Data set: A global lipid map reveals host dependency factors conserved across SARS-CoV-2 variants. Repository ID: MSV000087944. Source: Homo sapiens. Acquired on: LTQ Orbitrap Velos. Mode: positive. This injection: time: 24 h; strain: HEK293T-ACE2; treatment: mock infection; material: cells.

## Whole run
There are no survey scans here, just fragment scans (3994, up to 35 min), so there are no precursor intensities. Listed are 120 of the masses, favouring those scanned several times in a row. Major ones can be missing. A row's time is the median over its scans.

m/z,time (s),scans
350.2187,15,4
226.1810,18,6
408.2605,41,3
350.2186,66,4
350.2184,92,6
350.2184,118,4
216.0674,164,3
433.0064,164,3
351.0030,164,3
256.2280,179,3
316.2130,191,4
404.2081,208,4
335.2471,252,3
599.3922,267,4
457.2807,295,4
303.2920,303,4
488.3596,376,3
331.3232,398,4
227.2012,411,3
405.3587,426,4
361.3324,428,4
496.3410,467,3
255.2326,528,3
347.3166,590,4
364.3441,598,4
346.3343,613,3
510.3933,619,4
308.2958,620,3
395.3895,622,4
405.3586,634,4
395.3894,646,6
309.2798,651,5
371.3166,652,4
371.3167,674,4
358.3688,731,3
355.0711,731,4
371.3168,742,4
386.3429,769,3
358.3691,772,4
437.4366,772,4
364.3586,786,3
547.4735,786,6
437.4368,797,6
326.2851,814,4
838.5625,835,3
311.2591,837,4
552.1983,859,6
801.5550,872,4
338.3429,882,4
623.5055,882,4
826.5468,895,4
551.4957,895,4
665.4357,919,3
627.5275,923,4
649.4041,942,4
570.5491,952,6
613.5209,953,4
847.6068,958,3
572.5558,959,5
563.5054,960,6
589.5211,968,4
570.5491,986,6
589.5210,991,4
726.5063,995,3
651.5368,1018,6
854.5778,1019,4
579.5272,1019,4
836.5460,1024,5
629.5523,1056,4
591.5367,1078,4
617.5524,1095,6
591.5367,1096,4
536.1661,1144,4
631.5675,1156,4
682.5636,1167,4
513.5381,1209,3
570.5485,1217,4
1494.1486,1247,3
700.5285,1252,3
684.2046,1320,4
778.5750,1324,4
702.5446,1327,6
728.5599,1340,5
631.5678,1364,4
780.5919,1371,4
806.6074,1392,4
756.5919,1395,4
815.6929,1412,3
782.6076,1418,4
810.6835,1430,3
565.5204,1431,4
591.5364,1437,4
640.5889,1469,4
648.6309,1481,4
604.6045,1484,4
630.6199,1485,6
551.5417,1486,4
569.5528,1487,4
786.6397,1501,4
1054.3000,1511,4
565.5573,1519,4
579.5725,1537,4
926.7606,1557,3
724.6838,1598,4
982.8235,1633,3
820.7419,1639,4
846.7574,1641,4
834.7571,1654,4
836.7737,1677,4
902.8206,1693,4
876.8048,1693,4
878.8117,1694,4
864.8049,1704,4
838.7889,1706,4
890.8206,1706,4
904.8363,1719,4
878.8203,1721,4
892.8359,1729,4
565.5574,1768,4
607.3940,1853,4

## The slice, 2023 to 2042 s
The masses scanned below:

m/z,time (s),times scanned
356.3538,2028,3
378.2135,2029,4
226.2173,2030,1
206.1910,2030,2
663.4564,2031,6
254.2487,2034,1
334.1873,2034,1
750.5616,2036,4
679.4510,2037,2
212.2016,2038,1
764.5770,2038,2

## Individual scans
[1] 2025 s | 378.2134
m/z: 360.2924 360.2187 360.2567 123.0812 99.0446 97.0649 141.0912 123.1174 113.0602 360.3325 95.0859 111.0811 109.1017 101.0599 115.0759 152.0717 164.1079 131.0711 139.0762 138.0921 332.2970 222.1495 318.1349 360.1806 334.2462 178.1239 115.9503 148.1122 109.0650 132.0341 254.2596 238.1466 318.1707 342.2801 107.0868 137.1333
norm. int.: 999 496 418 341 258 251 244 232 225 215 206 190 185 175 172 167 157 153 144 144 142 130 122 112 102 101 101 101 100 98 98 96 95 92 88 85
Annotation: Tentative composition C17H32NO8+. This spectrum alone may not be enough to confirm it. (p = 0.60).
Candidates for C17H28O8 [M+NH4]+, with the chance of each:
- C(OCC(COCC1CO1)(COCC1CO1)COCC1CO1)C1CO1 (0.13)
- something else (0.87)
Peak formulas, by exact mass:
- 360.1806 = C17H28O8+•
- 178.1239 = C11H16NO+
- 164.1079 = C10H14NO+
- 152.0717 = C8H10NO2+
- 141.0912 = C8H13O2+
- 139.0762 = C8H11O2+
- 137.1333 = C10H17+
- 131.0711 = C6H11O3+
- 123.1174 = C9H15+
- 123.0812 = C8H11O+
- 115.0759 = C6H11O2+
- 113.0602 = C6H9O2+
- 111.0811 = C7H11O+
- 109.1017 = C8H13+
- 109.0650 = C7H9O+
- 107.0868 = C8H11+
- 101.0599 = C5H9O2+
- 99.0446 = C5H7O2+
- 97.0649 = C6H9O+
- 95.0859 = C7H11+

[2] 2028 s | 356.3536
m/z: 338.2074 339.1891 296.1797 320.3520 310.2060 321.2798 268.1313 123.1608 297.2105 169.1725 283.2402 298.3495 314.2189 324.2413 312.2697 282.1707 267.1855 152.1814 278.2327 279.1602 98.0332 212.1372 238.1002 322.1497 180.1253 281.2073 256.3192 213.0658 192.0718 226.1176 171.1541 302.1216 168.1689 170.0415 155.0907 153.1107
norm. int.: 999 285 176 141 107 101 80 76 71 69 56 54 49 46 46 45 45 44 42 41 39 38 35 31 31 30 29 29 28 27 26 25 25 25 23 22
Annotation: Tentative composition C22H46NO2+. Some main peaks are unassigned, so the spectrum may be mixed.

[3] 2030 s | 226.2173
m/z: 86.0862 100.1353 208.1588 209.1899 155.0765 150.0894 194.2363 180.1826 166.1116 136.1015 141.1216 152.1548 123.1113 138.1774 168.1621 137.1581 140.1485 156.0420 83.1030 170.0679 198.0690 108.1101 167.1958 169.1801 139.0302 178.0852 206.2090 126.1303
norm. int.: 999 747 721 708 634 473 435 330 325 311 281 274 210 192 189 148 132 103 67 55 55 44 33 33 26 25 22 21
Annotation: Tentative composition C14H28NO+. Some main peaks are unassigned, so the spectrum may be mixed.

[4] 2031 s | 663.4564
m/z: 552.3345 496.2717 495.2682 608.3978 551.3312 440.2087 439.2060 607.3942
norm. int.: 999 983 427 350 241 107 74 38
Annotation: Likely Tris(2,4-di-tert-butylphenyl)phosphate, CC(C)(C)c1ccc(OP(=O)(Oc2ccc(C(C)(C)C)cc2C(C)(C)C)Oc2ccc(C(C)(C)C)cc2C(C)(C)C)c(C(C)(C)C)c1 (C42H63O4P, [M+H]+).

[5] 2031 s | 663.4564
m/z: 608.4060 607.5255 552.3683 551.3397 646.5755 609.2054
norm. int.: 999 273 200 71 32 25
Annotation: Composition C42H64O4P+; not identified further. A better scan would help confirm this. Some main peaks are unassigned, so the spectrum may be mixed.

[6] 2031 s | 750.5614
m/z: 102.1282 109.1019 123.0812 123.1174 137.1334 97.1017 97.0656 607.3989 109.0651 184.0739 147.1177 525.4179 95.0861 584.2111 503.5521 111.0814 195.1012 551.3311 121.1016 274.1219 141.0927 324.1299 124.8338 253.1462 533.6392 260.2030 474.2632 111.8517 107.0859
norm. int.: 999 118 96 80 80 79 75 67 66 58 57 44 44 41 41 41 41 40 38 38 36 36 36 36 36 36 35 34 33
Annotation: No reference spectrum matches. Formula: undetermined. Small ions: 147.1177 C11H15+, 137.1334 C10H17+, 123.1174 C9H15+, 123.0812 C8H11O+, 109.1019 C8H13+, 109.0651 C7H9O+, 102.1282 C6H16N+, 97.1017 C7H13+, 97.0656 C6H9O+.

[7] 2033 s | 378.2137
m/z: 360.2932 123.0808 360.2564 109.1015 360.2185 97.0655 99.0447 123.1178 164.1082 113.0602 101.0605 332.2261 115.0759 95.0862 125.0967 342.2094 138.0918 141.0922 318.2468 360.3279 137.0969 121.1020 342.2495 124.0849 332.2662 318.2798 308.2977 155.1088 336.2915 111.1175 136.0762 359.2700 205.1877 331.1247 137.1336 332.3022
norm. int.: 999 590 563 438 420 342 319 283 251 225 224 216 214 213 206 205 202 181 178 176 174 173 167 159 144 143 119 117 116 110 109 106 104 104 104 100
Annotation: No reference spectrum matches. Formula: undetermined. Small ions: 164.1082 C10H14NO+, 141.0922 C8H13O2+, 138.0918 C8H12NO+, 137.1336 C10H17+, 137.0969 C9H13O+, 136.0762 C8H10NO+, 125.0967 C8H13O+, 123.1178 C9H15+, 123.0808 C8H11O+, 121.1020 C9H13+, 115.0759 C6H11O2+, 113.0602 C6H9O2+, 111.1175 C8H15+, 109.1015 C8H13+, 101.0605 C5H9O2+, 99.0447 C5H7O2+, 97.0655 C6H9O+, 95.0862 C7H11+.

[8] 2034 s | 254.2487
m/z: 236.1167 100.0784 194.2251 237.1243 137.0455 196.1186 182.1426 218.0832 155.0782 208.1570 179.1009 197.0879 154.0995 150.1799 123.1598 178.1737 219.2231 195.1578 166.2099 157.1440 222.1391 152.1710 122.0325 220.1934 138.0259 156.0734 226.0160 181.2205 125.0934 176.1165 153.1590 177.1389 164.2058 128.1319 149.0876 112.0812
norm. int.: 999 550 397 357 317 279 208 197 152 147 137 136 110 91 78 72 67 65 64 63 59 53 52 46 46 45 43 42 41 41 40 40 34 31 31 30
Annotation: Tentative composition C16H32NO+. Some main peaks are unassigned, so the spectrum may be mixed.

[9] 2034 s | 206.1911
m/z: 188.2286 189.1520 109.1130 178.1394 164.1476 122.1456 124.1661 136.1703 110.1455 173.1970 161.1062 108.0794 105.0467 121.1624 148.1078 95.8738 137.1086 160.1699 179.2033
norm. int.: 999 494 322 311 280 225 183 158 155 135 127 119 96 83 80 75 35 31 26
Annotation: Tentative composition C14H24N+. A better scan would help confirm this. Some main peaks are unassigned, so the spectrum may be mixed.

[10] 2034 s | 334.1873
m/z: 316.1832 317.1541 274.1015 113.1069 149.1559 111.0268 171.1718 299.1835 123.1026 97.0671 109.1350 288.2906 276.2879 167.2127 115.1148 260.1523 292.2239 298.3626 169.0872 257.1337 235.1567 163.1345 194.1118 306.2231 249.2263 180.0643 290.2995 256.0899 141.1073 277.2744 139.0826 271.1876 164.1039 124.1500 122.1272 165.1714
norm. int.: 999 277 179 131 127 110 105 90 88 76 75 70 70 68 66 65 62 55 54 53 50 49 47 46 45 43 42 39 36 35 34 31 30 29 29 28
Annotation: Tentative composition C15H28NO7+. This spectrum alone may not be enough to confirm it. Some main peaks are unassigned, so the spectrum may be mixed.

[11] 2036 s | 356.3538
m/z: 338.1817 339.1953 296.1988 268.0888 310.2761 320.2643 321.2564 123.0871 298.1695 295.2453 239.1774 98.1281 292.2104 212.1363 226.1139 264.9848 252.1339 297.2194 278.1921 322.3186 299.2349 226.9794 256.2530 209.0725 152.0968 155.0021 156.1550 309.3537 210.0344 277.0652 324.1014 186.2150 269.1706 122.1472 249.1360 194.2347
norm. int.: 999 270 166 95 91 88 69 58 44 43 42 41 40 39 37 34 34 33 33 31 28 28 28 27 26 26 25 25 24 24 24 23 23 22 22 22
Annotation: Tentative composition C22H46NO2+. Some main peaks are unassigned, so the spectrum may be mixed.

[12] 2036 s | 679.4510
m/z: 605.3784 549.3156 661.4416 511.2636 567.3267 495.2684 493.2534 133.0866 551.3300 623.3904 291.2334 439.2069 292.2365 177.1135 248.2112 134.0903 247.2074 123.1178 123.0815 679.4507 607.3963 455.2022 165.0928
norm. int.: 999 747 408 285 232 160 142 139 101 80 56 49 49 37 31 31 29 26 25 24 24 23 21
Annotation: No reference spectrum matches. Tentative formulas, best first: C32H63N4O11+, score 0.09. Mass differences fit H2O to 661.4416. Small ions: 133.0866 C6H13O3+.

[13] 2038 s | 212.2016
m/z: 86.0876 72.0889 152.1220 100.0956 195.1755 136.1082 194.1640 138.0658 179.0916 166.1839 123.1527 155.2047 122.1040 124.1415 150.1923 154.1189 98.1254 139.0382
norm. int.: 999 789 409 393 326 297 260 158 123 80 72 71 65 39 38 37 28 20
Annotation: Tentative composition C13H26NO+. Some main peaks are unassigned, so the spectrum may be mixed.

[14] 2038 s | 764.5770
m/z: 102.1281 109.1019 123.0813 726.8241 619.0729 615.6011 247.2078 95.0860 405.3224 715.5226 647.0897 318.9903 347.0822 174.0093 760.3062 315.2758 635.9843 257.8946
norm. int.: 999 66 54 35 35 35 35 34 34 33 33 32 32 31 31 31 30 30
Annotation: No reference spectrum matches. Formula: undetermined. Small ions: 123.0813 C8H11O+, 109.1019 C8H13+, 102.1281 C6H16N+.

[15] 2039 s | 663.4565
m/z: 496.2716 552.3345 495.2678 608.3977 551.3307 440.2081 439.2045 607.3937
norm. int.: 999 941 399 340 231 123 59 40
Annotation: Likely Tris(2,4-di-tert-butylphenyl)phosphate, CC(C)(C)c1ccc(OP(=O)(Oc2ccc(C(C)(C)C)cc2C(C)(C)C)Oc2ccc(C(C)(C)C)cc2C(C)(C)C)c(C(C)(C)C)c1 (C42H63O4P, [M+H]+).

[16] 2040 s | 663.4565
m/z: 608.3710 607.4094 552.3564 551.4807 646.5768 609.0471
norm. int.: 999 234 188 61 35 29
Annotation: Composition C42H64O4P+; not identified further. A better scan would help confirm this. Some main peaks are unassigned, so the spectrum may be mixed.

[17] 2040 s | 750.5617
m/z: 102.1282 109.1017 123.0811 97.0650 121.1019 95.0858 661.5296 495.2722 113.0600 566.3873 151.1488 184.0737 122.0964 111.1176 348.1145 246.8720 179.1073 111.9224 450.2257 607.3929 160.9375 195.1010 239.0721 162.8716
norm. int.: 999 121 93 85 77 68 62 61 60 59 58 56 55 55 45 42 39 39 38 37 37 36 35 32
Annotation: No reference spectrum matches. Formula: undetermined. Small ions: 151.1488 C11H19+, 123.0811 C8H11O+, 122.0964 C8H12N+, 121.1019 C9H13+, 113.0600 C6H9O2+, 111.1176 C8H15+, 109.1017 C8H13+, 102.1282 C6H16N+, 97.0650 C6H9O+, 95.0858 C7H11+.

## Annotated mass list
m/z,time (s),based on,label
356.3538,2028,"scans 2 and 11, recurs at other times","tentatively C22H46NO2+ (the spectrum may be mixed) (perhaps background, or a peak's tail)"
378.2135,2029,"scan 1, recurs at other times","tentatively C17H32NO8+ (perhaps background, or a peak's tail)"
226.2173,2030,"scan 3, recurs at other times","tentatively C14H28NO+ (the spectrum may be mixed) (perhaps background, or a peak's tail)"
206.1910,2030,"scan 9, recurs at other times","tentatively C14H24N+ (the spectrum may be mixed) (perhaps background, or a peak's tail)"
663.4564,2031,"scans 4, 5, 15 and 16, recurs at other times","likely Tris(2,4-di-tert-butylphenyl)phosphate, C42H63O4P [M+H]+, usually a lab contaminant (perhaps background, or a peak's tail)"
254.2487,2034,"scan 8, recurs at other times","tentatively C16H32NO+ (the spectrum may be mixed) (perhaps background, or a peak's tail)"
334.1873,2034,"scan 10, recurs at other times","tentatively C15H28NO7+ (the spectrum may be mixed) (perhaps background, or a peak's tail)"
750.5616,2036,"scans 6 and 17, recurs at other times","unknown (perhaps background, or a peak's tail)"
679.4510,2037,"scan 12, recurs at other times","unknown (perhaps background, or a peak's tail)"
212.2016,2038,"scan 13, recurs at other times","tentatively C13H26NO+ (the spectrum may be mixed) (perhaps background, or a peak's tail)"
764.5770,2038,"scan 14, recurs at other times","unknown (perhaps background, or a peak's tail)"